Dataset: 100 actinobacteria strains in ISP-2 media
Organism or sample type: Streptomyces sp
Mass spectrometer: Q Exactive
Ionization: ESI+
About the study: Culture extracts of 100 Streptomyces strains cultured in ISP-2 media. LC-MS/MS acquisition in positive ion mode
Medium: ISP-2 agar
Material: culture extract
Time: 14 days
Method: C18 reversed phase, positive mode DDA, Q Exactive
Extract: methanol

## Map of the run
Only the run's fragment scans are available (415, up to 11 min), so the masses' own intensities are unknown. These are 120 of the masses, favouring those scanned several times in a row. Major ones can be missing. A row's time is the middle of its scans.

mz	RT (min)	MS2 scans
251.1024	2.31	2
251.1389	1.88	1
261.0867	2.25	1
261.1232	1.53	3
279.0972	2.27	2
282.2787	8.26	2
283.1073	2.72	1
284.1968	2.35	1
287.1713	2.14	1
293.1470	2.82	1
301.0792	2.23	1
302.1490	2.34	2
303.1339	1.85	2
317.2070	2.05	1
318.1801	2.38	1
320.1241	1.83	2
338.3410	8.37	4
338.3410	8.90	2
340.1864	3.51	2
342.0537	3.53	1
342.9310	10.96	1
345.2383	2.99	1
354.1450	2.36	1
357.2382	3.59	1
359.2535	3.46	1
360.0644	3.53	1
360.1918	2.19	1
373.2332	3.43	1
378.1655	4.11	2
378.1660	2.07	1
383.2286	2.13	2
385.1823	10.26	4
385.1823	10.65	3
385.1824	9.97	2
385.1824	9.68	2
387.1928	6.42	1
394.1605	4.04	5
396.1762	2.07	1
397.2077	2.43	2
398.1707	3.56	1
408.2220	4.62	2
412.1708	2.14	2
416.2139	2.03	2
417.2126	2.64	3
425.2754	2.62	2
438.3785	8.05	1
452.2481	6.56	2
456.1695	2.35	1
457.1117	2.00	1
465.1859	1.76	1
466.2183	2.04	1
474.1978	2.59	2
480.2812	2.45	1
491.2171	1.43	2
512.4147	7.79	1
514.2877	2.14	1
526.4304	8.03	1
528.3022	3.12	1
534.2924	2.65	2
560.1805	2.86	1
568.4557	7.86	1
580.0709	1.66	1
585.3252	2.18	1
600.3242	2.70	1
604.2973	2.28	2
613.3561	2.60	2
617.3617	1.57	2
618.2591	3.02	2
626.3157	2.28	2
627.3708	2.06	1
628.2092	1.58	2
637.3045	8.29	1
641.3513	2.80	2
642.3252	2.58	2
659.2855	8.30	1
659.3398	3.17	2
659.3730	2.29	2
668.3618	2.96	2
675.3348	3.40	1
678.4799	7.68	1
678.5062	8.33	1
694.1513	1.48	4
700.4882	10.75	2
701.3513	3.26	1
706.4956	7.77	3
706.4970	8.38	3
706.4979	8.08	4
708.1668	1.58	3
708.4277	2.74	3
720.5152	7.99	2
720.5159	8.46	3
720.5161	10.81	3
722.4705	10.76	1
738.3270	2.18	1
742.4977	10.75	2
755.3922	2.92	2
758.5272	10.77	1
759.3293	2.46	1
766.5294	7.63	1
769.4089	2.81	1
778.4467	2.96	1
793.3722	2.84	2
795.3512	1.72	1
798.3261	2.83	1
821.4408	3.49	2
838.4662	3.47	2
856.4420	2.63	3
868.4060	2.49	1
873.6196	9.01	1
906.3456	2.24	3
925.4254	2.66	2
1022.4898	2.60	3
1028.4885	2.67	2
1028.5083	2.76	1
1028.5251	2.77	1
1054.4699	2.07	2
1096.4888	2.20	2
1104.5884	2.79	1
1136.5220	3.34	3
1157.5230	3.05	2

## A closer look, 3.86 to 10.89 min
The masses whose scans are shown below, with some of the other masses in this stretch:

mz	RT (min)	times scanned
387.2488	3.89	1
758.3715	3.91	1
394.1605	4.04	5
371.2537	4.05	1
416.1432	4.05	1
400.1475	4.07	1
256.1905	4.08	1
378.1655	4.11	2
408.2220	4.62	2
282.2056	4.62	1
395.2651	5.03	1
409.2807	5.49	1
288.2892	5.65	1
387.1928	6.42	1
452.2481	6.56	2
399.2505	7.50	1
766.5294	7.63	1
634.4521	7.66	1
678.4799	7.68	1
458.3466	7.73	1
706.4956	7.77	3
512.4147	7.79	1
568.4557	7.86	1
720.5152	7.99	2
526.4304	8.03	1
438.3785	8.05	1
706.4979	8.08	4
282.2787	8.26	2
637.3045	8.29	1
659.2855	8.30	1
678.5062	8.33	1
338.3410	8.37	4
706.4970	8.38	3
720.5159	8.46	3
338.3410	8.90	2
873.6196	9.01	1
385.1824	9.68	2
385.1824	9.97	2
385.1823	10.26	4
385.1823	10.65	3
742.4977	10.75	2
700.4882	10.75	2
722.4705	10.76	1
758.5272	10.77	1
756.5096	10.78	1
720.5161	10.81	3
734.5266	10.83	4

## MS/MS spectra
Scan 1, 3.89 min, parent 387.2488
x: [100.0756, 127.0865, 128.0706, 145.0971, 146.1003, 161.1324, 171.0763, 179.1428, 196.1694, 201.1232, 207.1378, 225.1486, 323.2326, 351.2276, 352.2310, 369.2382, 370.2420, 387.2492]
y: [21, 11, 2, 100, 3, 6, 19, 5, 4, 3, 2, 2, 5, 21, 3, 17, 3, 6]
Likely formula C19H34N2O6 ([M+H]+, ion C19H35N2O6+).
Fragment ions: 100.0756: C5H10NO+; 127.0865: C6H11N2O+; 145.0971: C6H13N2O2+; 161.1324: C12H17+; 171.0763: C7H11N2O3+; 179.1428: C12H19O+; 323.2326: C18H31N2O3+; 351.2276: C19H31N2O4+; 369.2382: C19H33N2O5+; 387.2492: C19H35N2O6+ precursor

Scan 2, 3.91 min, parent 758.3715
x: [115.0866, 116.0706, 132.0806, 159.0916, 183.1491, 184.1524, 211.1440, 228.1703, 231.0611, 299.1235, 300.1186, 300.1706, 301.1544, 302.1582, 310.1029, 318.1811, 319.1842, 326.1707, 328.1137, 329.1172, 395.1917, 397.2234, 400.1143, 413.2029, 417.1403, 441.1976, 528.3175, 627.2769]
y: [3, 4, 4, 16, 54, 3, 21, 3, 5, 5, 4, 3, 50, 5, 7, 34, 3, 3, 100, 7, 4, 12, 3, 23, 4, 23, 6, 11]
Fragments with one fitting formula: 159.0916 C10H11N2+. Commonly read as 159.0916 (tryptophan immonium), though other structures fit. Ranked ion formulas (unconfirmed): C35H56N3O15+ 0.15.

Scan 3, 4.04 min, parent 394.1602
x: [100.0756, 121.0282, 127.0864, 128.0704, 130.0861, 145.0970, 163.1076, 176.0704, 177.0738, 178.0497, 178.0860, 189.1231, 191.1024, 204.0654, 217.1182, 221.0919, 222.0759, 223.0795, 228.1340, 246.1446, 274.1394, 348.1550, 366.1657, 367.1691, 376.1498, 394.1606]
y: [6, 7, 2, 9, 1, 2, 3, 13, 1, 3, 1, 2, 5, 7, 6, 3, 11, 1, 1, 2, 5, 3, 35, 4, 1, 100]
Likely formula C18H23N3O7 ([M+H]+, ion C18H24N3O7+). Likely class: Carboxylic acids and derivatives.
Ranked candidates for C18H23N3O7 [M+H]+: CC1OC(c2ccccc2O)=NC1C(=O)NC(CCCCN(O)C=O)C(=O)O (in silico), p=13%; other, p=87%
Fragment ions: 100.0756: C5H10NO+; 121.0282: C7H5O2+; 127.0864: C6H11N2O+; 128.0704: C6H10NO2+; 145.0970: C6H13N2O2+; 163.1076: C6H15N2O3+; 176.0704: C10H10NO2+; 178.0497: C9H8NO3+; 189.1231: C8H17N2O3+; 191.1024: C7H15N2O4+; 204.0654: C11H10NO3+; 217.1182: C9H17N2O4+; 221.0919: C11H13N2O3+; 222.0759: C11H12NO4+; 246.1446: C10H20N3O4+; 274.1394: C11H20N3O5+; 348.1550: C17H22N3O5+; 366.1657: C17H24N3O6+; 394.1606: C18H24N3O7+ precursor

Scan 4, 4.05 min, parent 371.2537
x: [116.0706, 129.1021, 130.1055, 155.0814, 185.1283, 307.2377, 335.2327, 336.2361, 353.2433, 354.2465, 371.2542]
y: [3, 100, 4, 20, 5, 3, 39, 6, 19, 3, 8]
Likely formula C19H34N2O5 ([M+H]+, ion C19H35N2O5+). Likely class: Carboxylic acids and derivatives.
Fragment ions: 155.0814: C7H11N2O2+; 185.1283: C9H17N2O2+; 335.2327: C19H31N2O3+; 353.2433: C19H33N2O4+; 371.2542: C19H35N2O5+ precursor

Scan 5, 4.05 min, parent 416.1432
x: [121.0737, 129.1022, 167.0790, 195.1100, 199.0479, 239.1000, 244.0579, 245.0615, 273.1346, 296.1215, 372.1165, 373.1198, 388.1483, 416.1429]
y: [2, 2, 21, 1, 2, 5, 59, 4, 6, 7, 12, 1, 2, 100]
Comes out with scan 3, and the two masses fit one molecule, C18H23N3O7, as [M+H]+ there and [M+Na]+ here. That would make the ion C18H23N3NaO7+.
Fragment ions: 167.0790: C6H12N2NaO2+; 239.1000: C9H16N2NaO4+; 244.0579: C11H11NNaO4+; 273.1346: C13H21O6+; 296.1215: C11H19N3NaO5+; 372.1165: C16H19N3NaO6+; 416.1429: C18H23N3NaO7+ precursor

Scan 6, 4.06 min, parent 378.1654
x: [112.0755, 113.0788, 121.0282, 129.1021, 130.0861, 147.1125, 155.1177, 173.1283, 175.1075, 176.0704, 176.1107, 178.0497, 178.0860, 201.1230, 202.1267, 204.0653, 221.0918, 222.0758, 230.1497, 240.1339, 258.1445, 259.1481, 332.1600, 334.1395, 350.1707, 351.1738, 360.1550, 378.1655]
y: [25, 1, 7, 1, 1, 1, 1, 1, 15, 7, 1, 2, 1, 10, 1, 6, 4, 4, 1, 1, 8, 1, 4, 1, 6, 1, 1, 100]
Likely formula C18H23N3O6 ([M+H]+, ion C18H24N3O6+). Likely class: Carboxylic acids and derivatives.
Ranked candidates for C18H23N3O6 [M+H]+: CC1OC(c2ccccc2O)=NC1C(=O)NC(CCCCNC=O)C(=O)O (in silico), p=12%; other, p=88%
Fragment ions: 112.0755: C6H10NO+; 121.0282: C7H5O2+; 173.1283: C8H17N2O2+; 175.1075: C7H15N2O3+; 176.0704: C10H10NO2+; 178.0497: C9H8NO3+; 178.0860: C10H12NO2+; 201.1230: C9H17N2O3+; 204.0653: C11H10NO3+; 221.0918: C11H13N2O3+; 222.0758: C11H12NO4+; 230.1497: C10H20N3O3+; 258.1445: C11H20N3O4+; 332.1600: C17H22N3O4+; 350.1707: C17H24N3O5+; 378.1655: C18H24N3O6+ precursor

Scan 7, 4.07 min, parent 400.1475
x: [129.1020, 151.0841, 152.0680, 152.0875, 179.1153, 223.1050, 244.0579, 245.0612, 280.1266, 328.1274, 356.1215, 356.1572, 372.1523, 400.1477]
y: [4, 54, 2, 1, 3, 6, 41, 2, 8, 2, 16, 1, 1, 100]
Elutes with scan 6, and together they fit one molecule, C18H23N3O6, as [M+H]+ there and [M+Na]+ here. So this ion is probably C18H23N3NaO6+.
Fragment ions: 151.0841: C6H12N2NaO+; 152.0680: C6H11NNaO2+; 179.1153: C8H16N2NaO+; 223.1050: C9H16N2NaO3+; 244.0579: C11H11NNaO4+; 280.1266: C11H19N3NaO4+; 356.1215: C16H19N3NaO5+; 400.1477: C18H23N3NaO6+ precursor

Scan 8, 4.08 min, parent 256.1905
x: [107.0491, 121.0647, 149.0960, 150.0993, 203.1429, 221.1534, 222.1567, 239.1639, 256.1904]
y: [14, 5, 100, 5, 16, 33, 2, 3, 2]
Tentative composition C14H26NO3+. Much of the strong signal is not assigned to this ion.

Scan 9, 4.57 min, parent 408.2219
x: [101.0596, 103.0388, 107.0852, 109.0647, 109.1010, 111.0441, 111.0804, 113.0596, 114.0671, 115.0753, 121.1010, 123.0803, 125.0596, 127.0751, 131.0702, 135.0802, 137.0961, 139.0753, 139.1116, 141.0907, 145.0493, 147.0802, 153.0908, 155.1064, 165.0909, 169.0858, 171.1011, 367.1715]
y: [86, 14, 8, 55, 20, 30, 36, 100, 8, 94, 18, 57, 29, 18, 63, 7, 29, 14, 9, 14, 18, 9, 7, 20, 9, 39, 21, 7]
Likely formula C18H30O9 ([M+NH4]+, ion C18H34NO9+).
Fragment ions: 101.0596: C5H9O2+; 103.0388: C4H7O3+; 107.0852: C8H11+; 109.0647: C7H9O+; 109.1010: C8H13+; 111.0441: C6H7O2+; 111.0804: C7H11O+; 113.0596: C6H9O2+; 115.0753: C6H11O2+; 121.1010: C9H13+; 123.0803: C8H11O+; 125.0596: C7H9O2+; 127.0751: C7H11O2+; 131.0702: C6H11O3+; 135.0802: C9H11O+; 137.0961: C9H13O+; 139.0753: C8H11O2+; 139.1116: C9H15O+; 141.0907: C8H13O2+; 145.0493: C6H9O4+; 147.0802: C10H11O+; 153.0908: C9H13O2+; 155.1064: C9H15O2+; 165.0909: C10H13O2+; 169.0858: C9H13O3+; 171.1011: C9H15O3+

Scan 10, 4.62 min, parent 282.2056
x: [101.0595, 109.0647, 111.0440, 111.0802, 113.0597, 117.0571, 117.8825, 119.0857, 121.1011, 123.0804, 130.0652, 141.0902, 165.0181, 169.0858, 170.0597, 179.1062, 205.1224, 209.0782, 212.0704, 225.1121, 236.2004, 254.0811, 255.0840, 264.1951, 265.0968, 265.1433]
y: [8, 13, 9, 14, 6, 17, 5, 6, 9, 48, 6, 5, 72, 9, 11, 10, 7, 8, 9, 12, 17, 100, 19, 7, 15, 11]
Tentative composition C16H28NO3+. Much of the strong signal is not assigned to this ion.

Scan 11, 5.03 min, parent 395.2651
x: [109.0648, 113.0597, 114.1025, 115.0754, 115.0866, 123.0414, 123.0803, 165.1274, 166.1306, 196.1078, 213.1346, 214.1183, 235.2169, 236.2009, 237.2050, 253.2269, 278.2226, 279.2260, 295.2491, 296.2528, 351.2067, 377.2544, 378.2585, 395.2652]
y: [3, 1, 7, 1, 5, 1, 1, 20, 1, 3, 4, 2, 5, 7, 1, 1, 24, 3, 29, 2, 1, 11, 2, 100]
Likely formula C20H34N4O4 ([M+H]+, ion C20H35N4O4+).
Fragment ions: 109.0648: C7H9O+; 114.1025: C5H12N3+; 115.0866: C5H11N2O+; 123.0803: C8H11O+; 165.1274: C11H17O+; 196.1078: C9H14N3O2+; 213.1346: C9H17N4O2+; 214.1183: C9H16N3O3+; 235.2169: C15H27N2+; 236.2009: C15H26NO+; 278.2226: C16H28N3O+; 295.2491: C16H31N4O+; 377.2544: C20H33N4O3+; 395.2652: C20H35N4O4+ precursor

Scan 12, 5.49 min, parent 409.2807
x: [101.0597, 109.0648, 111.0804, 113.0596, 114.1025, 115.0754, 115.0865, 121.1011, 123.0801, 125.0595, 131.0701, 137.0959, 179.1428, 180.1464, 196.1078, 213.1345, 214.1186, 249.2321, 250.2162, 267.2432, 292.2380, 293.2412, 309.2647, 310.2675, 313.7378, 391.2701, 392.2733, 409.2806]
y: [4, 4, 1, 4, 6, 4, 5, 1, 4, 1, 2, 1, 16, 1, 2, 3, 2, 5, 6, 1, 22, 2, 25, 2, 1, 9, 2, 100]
Likely formula C21H36N4O4 ([M+H]+, ion C21H37N4O4+).
Fragment ions: 101.0597: C5H9O2+; 109.0648: C7H9O+; 111.0804: C7H11O+; 113.0596: C6H9O2+; 114.1025: C5H12N3+; 115.0754: C6H11O2+; 115.0865: C5H11N2O+; 121.1011: C9H13+; 123.0801: C8H11O+; 131.0701: C6H11O3+; 137.0959: C9H13O+; 179.1428: C12H19O+; 196.1078: C9H14N3O2+; 213.1345: C9H17N4O2+; 214.1186: C9H16N3O3+; 249.2321: C16H29N2+; 250.2162: C16H28NO+; 292.2380: C17H30N3O+; 309.2647: C17H33N4O+; 391.2701: C21H35N4O3+; 409.2806: C21H37N4O4+ precursor

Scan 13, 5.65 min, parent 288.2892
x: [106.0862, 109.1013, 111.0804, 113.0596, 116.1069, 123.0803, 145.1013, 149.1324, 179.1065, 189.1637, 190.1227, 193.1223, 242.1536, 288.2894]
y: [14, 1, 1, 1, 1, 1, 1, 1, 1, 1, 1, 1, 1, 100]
Ion formula C17H38NO2+; adduct and structure open. Likely class: Fatty Acyls.
Fragment ions: 109.1013: C8H13+; 111.0804: C7H11O+; 149.1324: C11H17+; 288.2894: C17H38NO2+ precursor

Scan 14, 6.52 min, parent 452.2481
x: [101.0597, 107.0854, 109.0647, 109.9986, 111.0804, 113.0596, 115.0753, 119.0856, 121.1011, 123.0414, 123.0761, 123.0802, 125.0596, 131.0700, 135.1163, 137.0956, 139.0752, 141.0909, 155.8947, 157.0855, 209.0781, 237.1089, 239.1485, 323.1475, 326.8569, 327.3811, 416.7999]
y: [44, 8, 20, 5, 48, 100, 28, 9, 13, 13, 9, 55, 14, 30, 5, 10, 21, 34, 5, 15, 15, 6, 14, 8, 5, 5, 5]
Likely formula C20H34O10 ([M+NH4]+, ion C20H38NO10+). Another ion of the same compound would help confirm this.
Fragment ions: 101.0597: C5H9O2+; 107.0854: C8H11+; 109.0647: C7H9O+; 111.0804: C7H11O+; 113.0596: C6H9O2+; 115.0753: C6H11O2+; 119.0856: C9H11+; 121.1011: C9H13+; 123.0802: C8H11O+; 125.0596: C7H9O2+; 131.0700: C6H11O3+; 135.1163: C10H15+; 137.0956: C9H13O+; 139.0752: C8H11O2+; 141.0909: C8H13O2+; 157.0855: C8H13O3+; 239.1485: C10H23O6+; 323.1475: C17H23O6+

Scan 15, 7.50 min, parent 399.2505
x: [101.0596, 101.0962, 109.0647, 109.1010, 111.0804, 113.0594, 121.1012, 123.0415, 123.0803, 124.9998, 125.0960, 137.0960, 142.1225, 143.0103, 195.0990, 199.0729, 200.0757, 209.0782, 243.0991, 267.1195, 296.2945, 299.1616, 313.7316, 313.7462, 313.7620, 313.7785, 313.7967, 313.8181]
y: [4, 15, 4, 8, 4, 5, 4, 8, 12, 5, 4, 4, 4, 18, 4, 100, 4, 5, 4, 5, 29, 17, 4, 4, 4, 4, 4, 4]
Likely Tri(butoxyethyl)phosphate, CCCCOCCOP(=O)(OCCOCCCC)OCCOCCCC (C18H39O7P, [M+H]+). Likely class: Organic phosphoric acids and derivatives.
Ranked candidates for C18H39O7P [M+H]+: Tri(butoxyethyl)phosphate, CCCCOCCOP(=O)(OCCOCCCC)OCCOCCCC, p=89%; other, p=11%
Fragment ions: 101.0596: C5H9O2+; 101.0962: C6H13O+ (piece *CCOCCCC); 109.0647: C7H9O+; 109.1010: C8H13+; 111.0804: C7H11O+; 113.0594: C6H9O2+; 121.1012: C9H13+; 123.0803: C8H11O+; 124.9998: C2H6O4P+; 137.0960: C9H13O+; 143.0103: C2H8O5P+; 199.0729: C6H16O5P+; 243.0991: C8H20O6P+; 299.1616: C12H28O6P+ (piece *OP(=O)(OCCOCCCC)OCCOCCCC)

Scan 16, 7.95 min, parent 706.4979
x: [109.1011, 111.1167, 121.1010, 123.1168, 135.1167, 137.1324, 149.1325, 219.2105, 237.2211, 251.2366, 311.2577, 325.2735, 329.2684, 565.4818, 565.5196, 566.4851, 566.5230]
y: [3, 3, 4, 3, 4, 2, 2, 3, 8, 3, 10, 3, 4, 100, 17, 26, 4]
Ranked ion formulas (unconfirmed): C37H73NO9P+ 0.23.

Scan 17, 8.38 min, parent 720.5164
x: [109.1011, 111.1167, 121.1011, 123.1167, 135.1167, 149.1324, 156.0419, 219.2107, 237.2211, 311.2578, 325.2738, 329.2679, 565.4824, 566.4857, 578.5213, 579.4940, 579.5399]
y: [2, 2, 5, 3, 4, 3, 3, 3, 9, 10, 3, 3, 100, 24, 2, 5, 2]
Tentative composition C38H75NO9P+. Likely class: Glycerophospholipids.
Fragment ions: 121.1011: C9H13+; 135.1167: C10H15+; 237.2211: C16H29O+; 311.2578: C19H35O3+; 565.4824: C35H65O5+

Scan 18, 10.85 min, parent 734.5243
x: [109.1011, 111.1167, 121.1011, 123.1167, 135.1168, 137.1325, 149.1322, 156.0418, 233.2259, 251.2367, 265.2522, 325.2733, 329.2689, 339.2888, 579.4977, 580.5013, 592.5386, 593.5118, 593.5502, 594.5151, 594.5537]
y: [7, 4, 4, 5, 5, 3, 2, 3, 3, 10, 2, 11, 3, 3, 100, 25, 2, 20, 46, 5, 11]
Fragments with one fitting formula: 135.1168 C10H15+, 109.1011 C8H13+.

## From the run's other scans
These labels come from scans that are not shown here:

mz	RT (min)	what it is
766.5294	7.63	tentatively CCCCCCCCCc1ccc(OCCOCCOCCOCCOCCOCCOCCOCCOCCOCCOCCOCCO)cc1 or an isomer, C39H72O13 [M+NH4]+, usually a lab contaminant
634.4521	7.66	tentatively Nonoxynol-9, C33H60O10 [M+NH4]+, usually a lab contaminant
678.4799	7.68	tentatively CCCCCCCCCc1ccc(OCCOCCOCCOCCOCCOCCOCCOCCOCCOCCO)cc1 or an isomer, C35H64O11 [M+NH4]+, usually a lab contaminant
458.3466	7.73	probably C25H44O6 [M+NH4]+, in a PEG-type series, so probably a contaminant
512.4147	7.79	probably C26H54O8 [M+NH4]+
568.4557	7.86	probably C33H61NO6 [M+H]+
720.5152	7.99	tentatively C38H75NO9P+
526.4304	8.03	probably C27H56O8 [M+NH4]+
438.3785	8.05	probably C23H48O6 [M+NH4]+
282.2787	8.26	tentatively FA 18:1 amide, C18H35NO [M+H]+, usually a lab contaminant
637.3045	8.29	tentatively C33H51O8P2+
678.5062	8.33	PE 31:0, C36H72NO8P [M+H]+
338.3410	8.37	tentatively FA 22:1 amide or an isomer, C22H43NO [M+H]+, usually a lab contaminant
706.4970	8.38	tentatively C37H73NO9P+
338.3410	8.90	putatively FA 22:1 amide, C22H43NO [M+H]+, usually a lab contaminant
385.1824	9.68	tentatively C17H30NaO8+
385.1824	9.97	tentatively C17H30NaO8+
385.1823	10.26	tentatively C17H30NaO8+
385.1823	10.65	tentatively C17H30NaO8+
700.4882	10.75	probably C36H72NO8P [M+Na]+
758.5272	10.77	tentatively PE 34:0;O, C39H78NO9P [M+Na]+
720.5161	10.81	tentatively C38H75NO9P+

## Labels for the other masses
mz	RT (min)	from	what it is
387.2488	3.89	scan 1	probably C19H34N2O6 [M+H]+
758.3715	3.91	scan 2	unassigned
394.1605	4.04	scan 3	probably C18H23N3O7 [M+H]+
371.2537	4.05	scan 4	probably C19H34N2O5 [M+H]+
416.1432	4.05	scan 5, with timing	probably [M+Na]+ of the molecule that gives 394.1605 (C18H23N3O7)
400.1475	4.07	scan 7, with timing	probably [M+Na]+ of the molecule that gives 378.1655 (C18H23N3O6)
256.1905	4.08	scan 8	tentatively C14H26NO3+ (the spectrum may be mixed)
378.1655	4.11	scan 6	probably C18H23N3O6 [M+H]+
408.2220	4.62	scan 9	probably C18H30O9 [M+NH4]+
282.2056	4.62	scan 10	tentatively C16H28NO3+ (the spectrum may be mixed)
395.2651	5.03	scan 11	probably C20H34N4O4 [M+H]+
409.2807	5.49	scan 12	probably C21H36N4O4 [M+H]+
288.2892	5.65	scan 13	C17H38NO2+
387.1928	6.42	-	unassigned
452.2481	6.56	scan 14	probably C20H34O10 [M+NH4]+
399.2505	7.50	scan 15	likely Tri(butoxyethyl)phosphate, C18H39O7P [M+H]+, usually a lab contaminant
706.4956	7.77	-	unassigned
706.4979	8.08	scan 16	unassigned
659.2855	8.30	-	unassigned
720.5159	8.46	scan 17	tentatively C38H75NO9P+
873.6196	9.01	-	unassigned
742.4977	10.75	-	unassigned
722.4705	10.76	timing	probably [M+2Na-H]+ of the molecule that gives 700.4882 (C36H72NO8P)
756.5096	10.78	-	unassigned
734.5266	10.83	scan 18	unassigned

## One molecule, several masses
- At 4.04 min, 2 masses probably come from one molecule, C18H23N3O7: 394.1605 [M+H]+ and 416.1432 [M+Na]+.
- At 4.11 min, 2 masses probably come from one molecule, C18H23N3O6: 378.1655 [M+H]+ and 400.1475 [M+Na]+.
- At 10.75 min, 2 masses probably come from one molecule, C36H72NO8P: 700.4882 [M+Na]+ and 722.4705 [M+2Na-H]+.